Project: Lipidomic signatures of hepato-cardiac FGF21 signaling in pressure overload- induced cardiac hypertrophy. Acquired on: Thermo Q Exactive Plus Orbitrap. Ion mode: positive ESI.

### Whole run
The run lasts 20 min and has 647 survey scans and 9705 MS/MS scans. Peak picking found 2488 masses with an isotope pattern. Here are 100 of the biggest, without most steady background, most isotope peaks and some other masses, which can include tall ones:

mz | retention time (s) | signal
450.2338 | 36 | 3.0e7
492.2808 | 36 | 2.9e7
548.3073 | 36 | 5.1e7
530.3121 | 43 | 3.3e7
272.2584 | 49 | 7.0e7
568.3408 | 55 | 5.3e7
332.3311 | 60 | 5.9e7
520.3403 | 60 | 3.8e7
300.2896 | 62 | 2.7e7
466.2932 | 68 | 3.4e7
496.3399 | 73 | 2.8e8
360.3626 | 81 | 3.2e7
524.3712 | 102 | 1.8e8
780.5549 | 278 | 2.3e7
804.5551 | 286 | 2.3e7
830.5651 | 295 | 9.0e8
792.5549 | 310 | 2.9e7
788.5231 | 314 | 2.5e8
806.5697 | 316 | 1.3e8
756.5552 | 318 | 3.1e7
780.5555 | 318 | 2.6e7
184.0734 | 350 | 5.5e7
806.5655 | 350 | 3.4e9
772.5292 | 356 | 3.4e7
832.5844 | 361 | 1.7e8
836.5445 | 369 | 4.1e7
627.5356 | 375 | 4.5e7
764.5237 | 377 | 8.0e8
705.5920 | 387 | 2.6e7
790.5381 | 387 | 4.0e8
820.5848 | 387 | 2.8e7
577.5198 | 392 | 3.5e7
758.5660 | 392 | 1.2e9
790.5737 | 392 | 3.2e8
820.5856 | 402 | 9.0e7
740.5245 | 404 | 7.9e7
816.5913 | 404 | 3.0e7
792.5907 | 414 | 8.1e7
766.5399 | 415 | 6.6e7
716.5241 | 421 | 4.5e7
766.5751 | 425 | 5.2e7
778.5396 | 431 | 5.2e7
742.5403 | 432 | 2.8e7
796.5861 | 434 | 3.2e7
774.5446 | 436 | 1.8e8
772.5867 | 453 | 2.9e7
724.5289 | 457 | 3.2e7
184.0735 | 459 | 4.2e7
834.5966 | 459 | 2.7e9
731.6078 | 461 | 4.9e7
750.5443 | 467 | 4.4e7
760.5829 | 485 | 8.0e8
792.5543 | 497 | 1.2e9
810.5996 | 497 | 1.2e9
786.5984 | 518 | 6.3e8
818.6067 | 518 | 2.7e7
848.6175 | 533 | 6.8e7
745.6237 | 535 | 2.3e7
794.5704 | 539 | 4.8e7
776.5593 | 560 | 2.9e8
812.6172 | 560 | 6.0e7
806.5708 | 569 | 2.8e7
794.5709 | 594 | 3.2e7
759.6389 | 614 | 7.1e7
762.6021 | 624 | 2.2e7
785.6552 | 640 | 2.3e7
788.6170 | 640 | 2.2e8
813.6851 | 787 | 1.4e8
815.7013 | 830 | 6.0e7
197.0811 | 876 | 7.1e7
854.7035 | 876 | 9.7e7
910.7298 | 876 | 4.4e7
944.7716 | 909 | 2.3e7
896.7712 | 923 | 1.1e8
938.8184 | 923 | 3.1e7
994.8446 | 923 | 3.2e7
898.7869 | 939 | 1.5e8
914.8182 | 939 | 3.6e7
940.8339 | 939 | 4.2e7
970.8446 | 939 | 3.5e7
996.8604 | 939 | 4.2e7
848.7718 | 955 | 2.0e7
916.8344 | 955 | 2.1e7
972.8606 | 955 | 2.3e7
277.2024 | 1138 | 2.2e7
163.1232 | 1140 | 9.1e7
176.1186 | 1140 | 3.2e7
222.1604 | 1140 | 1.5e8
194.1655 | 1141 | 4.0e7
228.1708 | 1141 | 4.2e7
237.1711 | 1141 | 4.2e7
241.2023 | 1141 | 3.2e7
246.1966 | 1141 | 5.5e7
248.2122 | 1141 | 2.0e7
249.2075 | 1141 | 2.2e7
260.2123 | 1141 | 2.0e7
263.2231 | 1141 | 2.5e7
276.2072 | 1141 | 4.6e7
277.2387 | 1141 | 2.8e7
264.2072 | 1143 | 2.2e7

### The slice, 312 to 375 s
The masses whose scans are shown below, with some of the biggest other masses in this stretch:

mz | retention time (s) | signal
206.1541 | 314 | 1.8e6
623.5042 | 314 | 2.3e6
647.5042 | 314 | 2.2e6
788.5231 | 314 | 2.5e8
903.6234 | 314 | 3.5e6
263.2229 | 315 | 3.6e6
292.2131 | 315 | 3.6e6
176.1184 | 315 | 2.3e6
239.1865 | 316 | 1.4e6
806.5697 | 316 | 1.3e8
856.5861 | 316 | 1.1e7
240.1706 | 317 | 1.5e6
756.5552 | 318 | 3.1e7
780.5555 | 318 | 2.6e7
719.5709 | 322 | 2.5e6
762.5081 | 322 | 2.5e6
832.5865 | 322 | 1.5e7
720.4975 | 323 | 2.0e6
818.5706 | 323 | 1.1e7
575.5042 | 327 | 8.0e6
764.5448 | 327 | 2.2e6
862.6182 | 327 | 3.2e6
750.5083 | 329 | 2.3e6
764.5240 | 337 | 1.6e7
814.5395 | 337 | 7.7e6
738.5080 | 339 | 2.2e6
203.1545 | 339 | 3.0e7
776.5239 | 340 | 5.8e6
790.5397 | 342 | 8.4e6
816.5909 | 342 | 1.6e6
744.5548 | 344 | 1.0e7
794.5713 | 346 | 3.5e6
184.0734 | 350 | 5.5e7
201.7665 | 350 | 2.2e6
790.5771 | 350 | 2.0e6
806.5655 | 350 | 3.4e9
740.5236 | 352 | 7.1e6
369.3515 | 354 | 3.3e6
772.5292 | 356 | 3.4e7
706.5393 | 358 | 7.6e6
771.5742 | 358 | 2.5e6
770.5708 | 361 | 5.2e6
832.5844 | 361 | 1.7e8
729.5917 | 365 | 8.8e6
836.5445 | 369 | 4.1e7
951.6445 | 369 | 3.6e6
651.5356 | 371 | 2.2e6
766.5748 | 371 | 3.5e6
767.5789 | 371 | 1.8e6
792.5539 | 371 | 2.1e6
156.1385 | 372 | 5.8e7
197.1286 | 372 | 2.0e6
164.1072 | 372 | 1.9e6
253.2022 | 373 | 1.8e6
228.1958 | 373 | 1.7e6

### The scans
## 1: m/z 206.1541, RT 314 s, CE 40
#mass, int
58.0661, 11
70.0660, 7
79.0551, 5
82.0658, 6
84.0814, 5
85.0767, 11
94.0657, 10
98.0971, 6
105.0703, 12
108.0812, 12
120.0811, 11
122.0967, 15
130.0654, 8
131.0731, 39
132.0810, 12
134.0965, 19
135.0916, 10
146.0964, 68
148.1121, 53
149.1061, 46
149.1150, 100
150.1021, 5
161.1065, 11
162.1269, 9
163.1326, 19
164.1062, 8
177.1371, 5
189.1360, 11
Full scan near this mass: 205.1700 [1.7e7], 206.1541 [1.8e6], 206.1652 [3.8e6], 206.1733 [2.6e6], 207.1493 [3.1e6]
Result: C13H20NO+; most likely C13H19NO as [M+H]+. No structure assigned. (p = 0.76) The spectrum may be mixed.
Chance of each structure for C13H19NO [M+H]+: CC(=O)CC(C)NCCc1ccccc1, p=41%; other, p=59%
Fragment ions: 58.0661: C3H8N+; 70.0660: C4H8N+; 79.0551: C6H7+; 82.0658: C5H8N+; 84.0814: C5H10N+; 94.0657: C6H8N+; 98.0971: C6H12N+; 105.0703: C8H9+; 108.0812: C7H10N+; 131.0731: C9H9N+•; 132.0810: C9H10N+; 146.0964: C10H12N+; 148.1121: C10H14N+

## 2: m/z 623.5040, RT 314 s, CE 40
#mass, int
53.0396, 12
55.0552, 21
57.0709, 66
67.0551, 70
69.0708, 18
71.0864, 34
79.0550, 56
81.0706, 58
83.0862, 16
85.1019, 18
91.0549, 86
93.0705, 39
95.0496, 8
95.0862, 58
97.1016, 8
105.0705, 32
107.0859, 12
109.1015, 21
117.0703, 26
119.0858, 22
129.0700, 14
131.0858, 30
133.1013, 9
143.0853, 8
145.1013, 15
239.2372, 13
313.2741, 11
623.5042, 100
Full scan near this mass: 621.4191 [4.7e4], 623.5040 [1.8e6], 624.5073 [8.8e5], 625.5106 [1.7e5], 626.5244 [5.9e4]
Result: Tentative composition C41H67O4+.
Fragment ions: 53.0396: C4H5+; 55.0552: C4H7+; 57.0709: C4H9+; 67.0551: C5H7+; 69.0708: C5H9+; 71.0864: C5H11+; 79.0550: C6H7+; 81.0706: C6H9+; 83.0862: C6H11+; 85.1019: C6H13+; 91.0549: C7H7+; 93.0705: C7H9+; 95.0496: C6H7O+; 95.0862: C7H11+; 97.1016: C7H13+; 105.0705: C8H9+; 107.0859: C8H11+; 109.1015: C8H13+; 117.0703: C9H9+; 119.0858: C9H11+; 129.0700: C10H9+; 131.0858: C10H11+; 133.1013: C10H13+; 145.1013: C11H13+; 623.5042: precursor

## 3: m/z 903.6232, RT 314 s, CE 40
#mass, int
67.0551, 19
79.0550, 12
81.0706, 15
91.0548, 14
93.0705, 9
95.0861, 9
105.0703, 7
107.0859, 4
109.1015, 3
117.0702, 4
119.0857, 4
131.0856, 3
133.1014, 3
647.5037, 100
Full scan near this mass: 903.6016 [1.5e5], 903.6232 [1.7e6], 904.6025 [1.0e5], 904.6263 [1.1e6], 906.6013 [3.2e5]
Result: By mass alone: 105.0703 C8H9+, 95.0861 C7H11+, 93.0705 C7H9+, 91.0548 C7H7+, 81.0706 C6H9+, 79.0550 C6H7+, 67.0551 C5H7+. Formula: undetermined. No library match.

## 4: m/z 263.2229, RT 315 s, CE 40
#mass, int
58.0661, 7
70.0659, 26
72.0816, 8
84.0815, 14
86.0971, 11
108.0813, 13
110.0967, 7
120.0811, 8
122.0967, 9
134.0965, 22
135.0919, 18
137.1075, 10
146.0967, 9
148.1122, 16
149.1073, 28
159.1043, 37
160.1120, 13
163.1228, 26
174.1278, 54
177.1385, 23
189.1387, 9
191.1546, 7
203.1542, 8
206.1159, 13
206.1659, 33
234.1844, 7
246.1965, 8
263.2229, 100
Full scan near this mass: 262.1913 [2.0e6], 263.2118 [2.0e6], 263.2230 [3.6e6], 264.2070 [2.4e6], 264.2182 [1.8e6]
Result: By mass alone: 146.0967 C10H12N+, 137.1075 C8H13N2+, 110.0967 C7H12N+, 108.0813 C7H10N+, 86.0971 C5H12N+, 84.0815 C5H10N+, 72.0816 C4H10N+, 70.0659 C4H8N+. Often a marker: 86.0971 (leucine or isoleucine immonium), 84.0815 (lysine or pipecolate immonium), 70.0659 (proline immonium); isomers are possible. Formula: undetermined. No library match. The spectrum may be mixed.

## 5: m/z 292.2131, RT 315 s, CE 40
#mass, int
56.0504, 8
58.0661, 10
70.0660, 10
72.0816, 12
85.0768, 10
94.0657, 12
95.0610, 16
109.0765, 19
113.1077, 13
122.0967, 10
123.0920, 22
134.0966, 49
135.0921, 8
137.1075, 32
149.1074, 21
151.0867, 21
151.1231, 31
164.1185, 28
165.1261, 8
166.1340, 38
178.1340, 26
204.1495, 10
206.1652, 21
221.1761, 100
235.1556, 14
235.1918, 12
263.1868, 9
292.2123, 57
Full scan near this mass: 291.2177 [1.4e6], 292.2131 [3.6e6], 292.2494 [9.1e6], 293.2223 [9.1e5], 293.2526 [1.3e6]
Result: By mass alone: 137.1075 C8H13N2+, 123.0920 C7H11N2+, 113.1077 C6H13N2+, 109.0765 C6H9N2+, 95.0610 C5H7N2+, 85.0768 C4H9N2+, 72.0816 C4H10N+, 70.0660 C4H8N+. Formula: undetermined. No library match. The spectrum may be mixed.

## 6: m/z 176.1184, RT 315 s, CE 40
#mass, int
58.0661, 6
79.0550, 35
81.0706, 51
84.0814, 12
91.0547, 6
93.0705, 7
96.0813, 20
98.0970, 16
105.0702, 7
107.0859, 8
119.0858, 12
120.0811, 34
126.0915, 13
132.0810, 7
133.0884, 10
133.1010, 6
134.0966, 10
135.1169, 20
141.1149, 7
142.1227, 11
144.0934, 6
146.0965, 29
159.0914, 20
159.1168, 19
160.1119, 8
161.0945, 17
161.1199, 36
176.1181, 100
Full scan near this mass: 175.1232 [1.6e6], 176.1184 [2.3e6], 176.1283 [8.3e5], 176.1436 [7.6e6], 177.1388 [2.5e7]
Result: Neutral losses: NH3 to 159.0914. By mass alone: 132.0810 C9H10N+, 119.0858 C9H11+, 107.0859 C8H11+, 105.0702 C8H9+, 96.0813 C6H10N+, 93.0705 C7H9+, 91.0547 C7H7+, 84.0814 C5H10N+, 81.0706 C6H9+, 79.0550 C6H7+. Often a marker: 84.0814 (lysine or pipecolate immonium); isomers are possible. Formula: undetermined. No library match. The spectrum may be mixed.

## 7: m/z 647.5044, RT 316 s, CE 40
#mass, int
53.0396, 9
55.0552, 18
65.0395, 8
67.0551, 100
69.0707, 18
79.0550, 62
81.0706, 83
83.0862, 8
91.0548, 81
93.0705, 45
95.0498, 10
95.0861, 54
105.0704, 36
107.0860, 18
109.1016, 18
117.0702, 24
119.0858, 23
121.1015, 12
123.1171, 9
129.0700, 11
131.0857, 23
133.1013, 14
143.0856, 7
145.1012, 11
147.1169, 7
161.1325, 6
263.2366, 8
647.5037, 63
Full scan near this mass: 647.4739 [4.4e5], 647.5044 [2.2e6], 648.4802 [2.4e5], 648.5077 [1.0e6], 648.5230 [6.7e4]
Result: C43H67O4+; most likely C43H68O5 as [M+H-H2O]+. No structure assigned. (p = 0.88).
Fragment ions: 53.0396: C4H5+; 55.0552: C4H7+; 65.0395: C5H5+; 67.0551: C5H7+; 69.0707: C5H9+; 79.0550: C6H7+; 81.0706: C6H9+; 83.0862: C6H11+; 91.0548: C7H7+; 93.0705: C7H9+; 95.0498: C6H7O+; 95.0861: C7H11+; 105.0704: C8H9+; 107.0860: C8H11+; 109.1016: C8H13+; 117.0702: C9H9+; 119.0858: C9H11+; 121.1015: C9H13+; 123.1171: C9H15+; 129.0700: C10H9+; 131.0857: C10H11+; 133.1013: C10H13+; 143.0856: C11H11+; 145.1012: C11H13+; 147.1169: C11H15+; 161.1325: C12H17+; 647.5037: precursor

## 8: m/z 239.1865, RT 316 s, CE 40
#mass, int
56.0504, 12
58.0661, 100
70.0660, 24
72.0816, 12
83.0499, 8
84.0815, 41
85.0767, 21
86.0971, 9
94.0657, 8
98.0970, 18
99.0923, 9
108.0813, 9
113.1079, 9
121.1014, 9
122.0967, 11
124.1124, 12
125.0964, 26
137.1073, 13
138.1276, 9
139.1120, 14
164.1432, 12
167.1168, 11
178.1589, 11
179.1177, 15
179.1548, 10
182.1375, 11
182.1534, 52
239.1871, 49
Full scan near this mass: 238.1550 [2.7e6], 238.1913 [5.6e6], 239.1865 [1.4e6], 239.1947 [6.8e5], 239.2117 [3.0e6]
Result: Tentative composition C12H23N4O+. Another ion of the same compound would help confirm this. (p = 0.60) The spectrum may be mixed.
Fragment ions: 56.0504: C3H6N+; 58.0661: C3H8N+; 70.0660: C4H8N+; 72.0816: C4H10N+; 83.0499: C5H7O+; 84.0815: C5H10N+; 85.0767: C4H9N2+; 86.0971: C5H12N+; 94.0657: C6H8N+; 98.0970: C6H12N+; 99.0923: C5H11N2+; 108.0813: C7H10N+; 113.1079: C6H13N2+; 121.1014: C9H13+; 124.1124: C8H14N+; 125.0964: C8H13O+; 137.1073: C8H13N2+; 138.1276: C9H16N+; 139.1120: C9H15O+; 164.1432: C11H18N+; 179.1548: C11H19N2+; 239.1871: precursor

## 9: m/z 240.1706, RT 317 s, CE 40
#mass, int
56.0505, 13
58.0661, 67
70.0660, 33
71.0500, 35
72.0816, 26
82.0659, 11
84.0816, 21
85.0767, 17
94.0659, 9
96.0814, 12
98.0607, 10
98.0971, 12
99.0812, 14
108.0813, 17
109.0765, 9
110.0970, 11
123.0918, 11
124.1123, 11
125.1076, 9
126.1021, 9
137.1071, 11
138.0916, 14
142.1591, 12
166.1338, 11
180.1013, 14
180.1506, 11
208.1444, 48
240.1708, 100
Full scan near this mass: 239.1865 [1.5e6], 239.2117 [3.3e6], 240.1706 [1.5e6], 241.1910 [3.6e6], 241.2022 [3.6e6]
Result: Tentative composition C12H22N3O2+. Another ion of the same compound would help confirm this. (p = 0.61) The spectrum may be mixed.
Fragment ions: 56.0505: C3H6N+; 58.0661: C3H8N+; 70.0660: C4H8N+; 71.0500: C4H7O+; 72.0816: C4H10N+; 82.0659: C5H8N+; 84.0816: C5H10N+; 85.0767: C4H9N2+; 94.0659: C6H8N+; 96.0814: C6H10N+; 98.0607: C5H8NO+; 98.0971: C6H12N+; 99.0812: C6H11O+; 108.0813: C7H10N+; 109.0765: C6H9N2+; 110.0970: C7H12N+; 123.0918: C7H11N2+; 124.1123: C8H14N+; 125.1076: C7H13N2+; 137.1071: C8H13N2+; 138.0916: C8H12NO+; 142.1591: C9H20N+; 166.1338: C9H16N3+; 180.1506: C10H18N3+; 240.1708: precursor

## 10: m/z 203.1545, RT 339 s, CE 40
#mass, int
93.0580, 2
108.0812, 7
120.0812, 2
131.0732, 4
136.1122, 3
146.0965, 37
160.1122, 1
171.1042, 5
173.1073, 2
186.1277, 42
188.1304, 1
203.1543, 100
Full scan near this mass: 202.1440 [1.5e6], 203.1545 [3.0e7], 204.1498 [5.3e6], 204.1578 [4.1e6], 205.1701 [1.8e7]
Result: The ion is C13H19N2+. (p = 0.96).
Fragment ions: 108.0812: C7H10N+; 136.1122: C9H14N+; 146.0965: C10H12N+; 171.1042: C12H13N+•; 173.1073: C11H13N2+; 203.1543: precursor

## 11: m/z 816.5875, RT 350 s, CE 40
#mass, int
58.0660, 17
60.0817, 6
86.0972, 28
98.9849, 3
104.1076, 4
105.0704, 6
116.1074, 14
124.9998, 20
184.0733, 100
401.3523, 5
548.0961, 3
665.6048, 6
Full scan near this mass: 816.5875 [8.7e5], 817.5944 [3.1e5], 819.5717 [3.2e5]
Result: C48H83NO7P+; most likely C48H82NO7P as [M+H]+. No structure assigned. (p = 0.70). Likely class: Glycerophospholipids.
Fragment ions: 58.0660: C3H8N+; 60.0817: C3H10N+; 86.0972: C5H12N+; 105.0704: C8H9+; 116.1074: C6H14NO+; 124.9998: C2H6O4P+; 184.0733: C5H15NO4P+

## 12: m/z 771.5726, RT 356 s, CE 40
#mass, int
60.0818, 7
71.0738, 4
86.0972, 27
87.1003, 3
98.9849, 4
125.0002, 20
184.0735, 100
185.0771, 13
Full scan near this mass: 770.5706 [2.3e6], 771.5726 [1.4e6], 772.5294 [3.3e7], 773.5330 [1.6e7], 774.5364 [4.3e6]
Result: Tentative composition C43H81NO8P+.

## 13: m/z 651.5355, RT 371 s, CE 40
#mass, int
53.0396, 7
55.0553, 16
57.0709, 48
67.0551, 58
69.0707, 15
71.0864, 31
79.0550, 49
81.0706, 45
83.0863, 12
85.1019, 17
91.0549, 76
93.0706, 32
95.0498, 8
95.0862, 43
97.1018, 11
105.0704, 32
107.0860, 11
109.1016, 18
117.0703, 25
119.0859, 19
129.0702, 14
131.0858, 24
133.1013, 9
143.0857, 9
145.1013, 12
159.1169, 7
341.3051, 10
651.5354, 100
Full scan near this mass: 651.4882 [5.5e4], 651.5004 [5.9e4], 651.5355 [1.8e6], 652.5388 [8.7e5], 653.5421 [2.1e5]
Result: Tentative composition C43H71O4+.
Fragment ions: 53.0396: C4H5+; 55.0553: C4H7+; 57.0709: C4H9+; 67.0551: C5H7+; 69.0707: C5H9+; 71.0864: C5H11+; 79.0550: C6H7+; 81.0706: C6H9+; 83.0863: C6H11+; 85.1019: C6H13+; 91.0549: C7H7+; 93.0706: C7H9+; 95.0498: C6H7O+; 95.0862: C7H11+; 97.1018: C7H13+; 105.0704: C8H9+; 107.0860: C8H11+; 109.1016: C8H13+; 117.0703: C9H9+; 119.0859: C9H11+; 129.0702: C10H9+; 131.0858: C10H11+; 133.1013: C10H13+; 143.0857: C11H11+; 145.1013: C11H13+; 159.1169: C12H15+; 651.5354: precursor

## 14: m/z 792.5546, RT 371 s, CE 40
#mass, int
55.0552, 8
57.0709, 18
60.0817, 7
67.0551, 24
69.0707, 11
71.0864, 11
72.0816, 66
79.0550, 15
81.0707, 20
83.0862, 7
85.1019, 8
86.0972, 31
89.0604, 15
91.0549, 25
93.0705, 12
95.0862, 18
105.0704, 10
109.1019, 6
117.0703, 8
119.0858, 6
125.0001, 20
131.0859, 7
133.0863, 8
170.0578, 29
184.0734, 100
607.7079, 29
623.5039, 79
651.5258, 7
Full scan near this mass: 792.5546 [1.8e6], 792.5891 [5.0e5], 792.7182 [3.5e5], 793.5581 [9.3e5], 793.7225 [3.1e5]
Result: C45H79NO8P+; most likely C45H78NO8P as [M+H]+. No structure assigned. (p = 0.99). Likely class: Glycerophospholipids.
Chance of each structure for C45H78NO8P [M+H]+: PE-NMe2(22:6(4Z,7Z,10Z,13Z,16Z,19Z)/16:0), CCC=CCC=CCC=CCC=CCC=CCC=CCCC(=O)OCC(COP(=O)(O)OCCN(C)C)OC(=O)CCCCCCCCCCCCCCC, p=19%; PE-NMe2(16:0/22:6(4Z,7Z,10Z,13Z,16Z,19Z)), CCC=CCC=CCC=CCC=CCC=CCC=CCCC(=O)OC(COC(=O)CCCCCCCCCCCCCCC)COP(=O)(O)OCCN(C)C, p=14%; PE-NMe2(18:3(6Z,9Z,12Z)/20:3(5Z,8Z,11Z)), CCCCCC=CCC=CCC=CCCCCC(=O)OCC(COP(=O)(O)OCCN(C)C)OC(=O)CCCC=CCC=CCC=CCCCCCCCC, p=6%; PE-NMe2(20:3(5Z,8Z,11Z)/18:3(6Z,9Z,12Z)), CCCCCC=CCC=CCC=CCCCCC(=O)OC(COC(=O)CCCC=CCC=CCC=CCCCCCCCC)COP(=O)(O)OCCN(C)C, p=5%; other, p=56%
Fragment ions: 55.0552: C4H7+; 57.0709: C4H9+; 60.0817: C3H10N+; 67.0551: C5H7+; 69.0707: C5H9+; 71.0864: C5H11+; 72.0816: C4H10N+; 79.0550: C6H7+; 81.0707: C6H9+; 83.0862: C6H11+; 85.1019: C6H13+; 86.0972: C5H12N+; 91.0549: C7H7+; 93.0705: C7H9+; 95.0862: C7H11+; 105.0704: C8H9+; 109.1019: C8H13+; 117.0703: C9H9+; 119.0858: C9H11+; 125.0001: C2H6O4P+; 131.0859: C10H11+; 170.0578: C4H13NO4P+; 184.0734: C5H15NO4P+; 623.5039: C34H72O7P+

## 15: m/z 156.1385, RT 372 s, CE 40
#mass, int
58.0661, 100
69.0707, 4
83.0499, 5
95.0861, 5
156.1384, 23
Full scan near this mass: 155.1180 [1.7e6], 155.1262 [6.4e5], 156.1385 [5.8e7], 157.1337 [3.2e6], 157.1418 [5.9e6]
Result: Likely Triacetonamine, CC1(C)CC(=O)CC(C)(C)N1 (C9H17NO, [M+H]+). (p = 0.85). Likely class: Piperidines.
Chance of each structure for C9H17NO [M+H]+: Triacetonamine, CC1(C)CC(=O)CC(C)(C)N1, p=85%; other, p=15%
Fragment ions: 58.0661: C3H8N+; 83.0499: C5H7O+; 95.0861: C7H11+; 156.1384: precursor

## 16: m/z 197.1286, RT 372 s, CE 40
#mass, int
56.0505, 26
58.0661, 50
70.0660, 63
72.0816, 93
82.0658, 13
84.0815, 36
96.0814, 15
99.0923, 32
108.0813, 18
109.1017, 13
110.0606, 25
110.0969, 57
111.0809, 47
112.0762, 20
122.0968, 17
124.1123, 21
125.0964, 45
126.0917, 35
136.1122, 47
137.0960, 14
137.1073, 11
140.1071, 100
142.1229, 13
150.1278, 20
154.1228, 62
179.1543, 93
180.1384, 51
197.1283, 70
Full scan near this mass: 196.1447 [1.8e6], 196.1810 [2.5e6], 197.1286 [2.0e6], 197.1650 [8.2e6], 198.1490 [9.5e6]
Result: C10H17N2O2+; most likely C10H16N2O2 as [M+H]+. No structure assigned. (p = 0.73) The spectrum may be mixed.
Fragment ions: 56.0505: C3H6N+; 58.0661: C3H8N+; 70.0660: C4H8N+; 72.0816: C4H10N+; 82.0658: C5H8N+; 84.0815: C5H10N+; 96.0814: C6H10N+; 99.0923: C5H11N2+; 108.0813: C7H10N+; 109.1017: C8H13+; 110.0606: C6H8NO+; 110.0969: C7H12N+; 111.0809: C7H11O+; 112.0762: C6H10NO+; 124.1123: C8H14N+; 125.0964: C8H13O+; 126.0917: C7H12NO+; 136.1122: C9H14N+; 137.0960: C9H13O+; 137.1073: C8H13N2+; 140.1071: C8H14NO+; 142.1229: C8H16NO+; 154.1228: C9H16NO+; 197.1283: precursor

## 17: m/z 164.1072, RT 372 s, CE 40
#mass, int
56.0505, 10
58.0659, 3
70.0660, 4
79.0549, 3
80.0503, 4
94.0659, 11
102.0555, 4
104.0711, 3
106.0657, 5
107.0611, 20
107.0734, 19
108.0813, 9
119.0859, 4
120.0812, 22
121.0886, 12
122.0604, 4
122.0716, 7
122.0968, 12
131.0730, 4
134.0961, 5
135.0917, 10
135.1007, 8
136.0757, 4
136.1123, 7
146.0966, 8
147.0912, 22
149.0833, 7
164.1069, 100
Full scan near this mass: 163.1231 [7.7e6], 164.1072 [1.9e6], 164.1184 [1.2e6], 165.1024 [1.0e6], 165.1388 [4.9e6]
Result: The ion is C10H14NO+. (p = 0.92) The spectrum may be mixed.
Fragment ions: 56.0505: C3H6N+; 58.0659: C3H8N+; 70.0660: C4H8N+; 79.0549: C6H7+; 80.0503: C5H6N+; 94.0659: C6H8N+; 106.0657: C7H8N+; 107.0734: C7H9N+•; 108.0813: C7H10N+; 119.0859: C9H11+; 121.0886: C8H11N+•; 122.0604: C7H8NO+; 131.0730: C9H9N+•; 136.0757: C8H10NO+; 136.1123: C9H14N+; 146.0966: C10H12N+; 164.1069: precursor

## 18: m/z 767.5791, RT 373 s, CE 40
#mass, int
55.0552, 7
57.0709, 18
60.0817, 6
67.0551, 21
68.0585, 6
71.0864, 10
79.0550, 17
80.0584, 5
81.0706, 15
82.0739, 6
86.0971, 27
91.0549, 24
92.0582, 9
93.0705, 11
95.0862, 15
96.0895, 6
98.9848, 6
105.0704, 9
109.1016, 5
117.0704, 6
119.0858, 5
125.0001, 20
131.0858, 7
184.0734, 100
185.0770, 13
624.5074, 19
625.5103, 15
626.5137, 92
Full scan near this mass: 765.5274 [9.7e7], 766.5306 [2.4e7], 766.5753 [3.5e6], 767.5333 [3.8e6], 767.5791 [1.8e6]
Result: The ion is C44H81NO7P+. (p = 0.97) Likely class: Glycerophospholipids. The selected precursor is its M+1 isotope peak. The spectrum may be mixed.

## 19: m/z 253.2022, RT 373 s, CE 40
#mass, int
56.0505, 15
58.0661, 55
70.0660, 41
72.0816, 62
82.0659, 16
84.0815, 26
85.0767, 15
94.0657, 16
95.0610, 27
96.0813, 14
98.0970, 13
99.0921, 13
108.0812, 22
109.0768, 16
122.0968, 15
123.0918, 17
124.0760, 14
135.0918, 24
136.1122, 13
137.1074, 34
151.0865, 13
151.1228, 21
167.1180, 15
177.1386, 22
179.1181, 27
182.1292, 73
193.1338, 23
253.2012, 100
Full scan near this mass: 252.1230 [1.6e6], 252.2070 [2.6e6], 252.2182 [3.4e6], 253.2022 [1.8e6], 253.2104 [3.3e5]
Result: By mass alone: 124.0760 C7H10NO+, 123.0918 C7H11N2+, 109.0768 C6H9N2+, 108.0812 C7H10N+, 99.0921 C5H11N2+, 98.0970 C6H12N+, 96.0813 C6H10N+, 95.0610 C5H7N2+, 94.0657 C6H8N+, 85.0767 C4H9N2+, 84.0815 C5H10N+, 82.0659 C5H8N+, 72.0816 C4H10N+, 70.0660 C4H8N+. Often a marker: 84.0815 (lysine or pipecolate immonium), 70.0660 (proline immonium); isomers are possible. Formula: undetermined. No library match. The spectrum may be mixed.

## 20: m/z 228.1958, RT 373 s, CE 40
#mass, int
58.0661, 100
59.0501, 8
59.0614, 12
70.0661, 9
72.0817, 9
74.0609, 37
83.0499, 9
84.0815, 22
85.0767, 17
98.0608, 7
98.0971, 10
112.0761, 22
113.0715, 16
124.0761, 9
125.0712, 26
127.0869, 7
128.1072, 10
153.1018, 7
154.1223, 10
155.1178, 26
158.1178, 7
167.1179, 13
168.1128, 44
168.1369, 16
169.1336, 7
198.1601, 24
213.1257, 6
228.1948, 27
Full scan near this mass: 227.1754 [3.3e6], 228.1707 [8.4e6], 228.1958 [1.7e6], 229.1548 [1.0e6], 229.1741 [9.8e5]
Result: Tentative composition C13H26NO2+. The spectrum may be mixed.

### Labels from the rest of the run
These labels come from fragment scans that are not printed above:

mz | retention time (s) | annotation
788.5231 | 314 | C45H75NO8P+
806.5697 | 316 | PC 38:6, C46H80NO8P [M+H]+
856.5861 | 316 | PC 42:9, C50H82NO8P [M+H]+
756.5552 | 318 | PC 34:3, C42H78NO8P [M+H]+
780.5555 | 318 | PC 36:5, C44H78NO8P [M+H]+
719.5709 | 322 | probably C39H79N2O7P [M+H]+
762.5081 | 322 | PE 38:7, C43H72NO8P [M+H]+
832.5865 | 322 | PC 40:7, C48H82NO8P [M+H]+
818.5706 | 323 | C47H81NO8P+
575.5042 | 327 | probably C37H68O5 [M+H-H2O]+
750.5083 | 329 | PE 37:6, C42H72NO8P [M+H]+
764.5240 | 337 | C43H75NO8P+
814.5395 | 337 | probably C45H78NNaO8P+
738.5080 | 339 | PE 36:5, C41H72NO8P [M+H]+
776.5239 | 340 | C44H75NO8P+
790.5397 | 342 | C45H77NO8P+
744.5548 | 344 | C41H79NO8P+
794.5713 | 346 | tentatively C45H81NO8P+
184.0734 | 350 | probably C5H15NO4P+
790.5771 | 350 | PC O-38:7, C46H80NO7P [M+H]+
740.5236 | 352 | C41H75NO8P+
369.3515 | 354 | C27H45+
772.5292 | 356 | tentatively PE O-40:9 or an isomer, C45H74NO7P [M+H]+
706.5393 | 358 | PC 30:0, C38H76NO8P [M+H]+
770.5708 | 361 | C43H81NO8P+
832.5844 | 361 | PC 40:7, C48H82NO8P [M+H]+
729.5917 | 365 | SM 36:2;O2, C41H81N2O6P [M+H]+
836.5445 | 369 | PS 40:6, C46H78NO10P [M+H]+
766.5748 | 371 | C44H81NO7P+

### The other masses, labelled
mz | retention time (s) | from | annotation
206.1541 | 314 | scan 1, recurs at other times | probably C13H19NO [M+H]+ (the spectrum may be mixed) (perhaps background, or a peak's tail)
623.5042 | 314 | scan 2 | tentatively C41H67O4+
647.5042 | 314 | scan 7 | probably C43H68O5 [M+H-H2O]+
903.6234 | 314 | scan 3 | unknown
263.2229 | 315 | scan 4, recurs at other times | unknown (perhaps background, or a peak's tail)
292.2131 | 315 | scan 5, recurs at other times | unknown (perhaps background, or a peak's tail)
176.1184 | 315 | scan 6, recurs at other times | unknown (perhaps background, or a peak's tail)
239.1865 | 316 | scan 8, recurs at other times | tentatively C12H23N4O+ (the spectrum may be mixed) (perhaps background, or a peak's tail)
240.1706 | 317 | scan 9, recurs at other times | tentatively C12H22N3O2+ (the spectrum may be mixed) (perhaps background, or a peak's tail)
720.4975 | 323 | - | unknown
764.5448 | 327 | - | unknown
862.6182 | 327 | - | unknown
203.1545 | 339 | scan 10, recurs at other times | C13H19N2+ (perhaps background, or a peak's tail)
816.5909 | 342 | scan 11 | probably C48H82NO7P [M+H]+
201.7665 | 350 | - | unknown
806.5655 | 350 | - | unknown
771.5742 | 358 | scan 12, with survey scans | probably an isotope peak of 770.5708
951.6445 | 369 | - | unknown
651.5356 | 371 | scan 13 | tentatively C43H71O4+
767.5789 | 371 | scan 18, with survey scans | probably an isotope peak of 766.5748
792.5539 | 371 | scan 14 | probably C45H78NO8P [M+H]+
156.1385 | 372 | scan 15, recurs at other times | likely Triacetonamine, C9H17NO [M+H]+, usually a lab contaminant (perhaps background, or a peak's tail)
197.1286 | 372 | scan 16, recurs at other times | probably C10H16N2O2 [M+H]+ (the spectrum may be mixed) (perhaps background, or a peak's tail)
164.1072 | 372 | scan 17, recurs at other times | C10H14NO+ (the spectrum may be mixed) (perhaps background, or a peak's tail)
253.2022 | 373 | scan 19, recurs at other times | unknown (perhaps background, or a peak's tail)
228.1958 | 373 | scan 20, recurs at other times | tentatively C13H26NO2+ (the spectrum may be mixed) (perhaps background, or a peak's tail)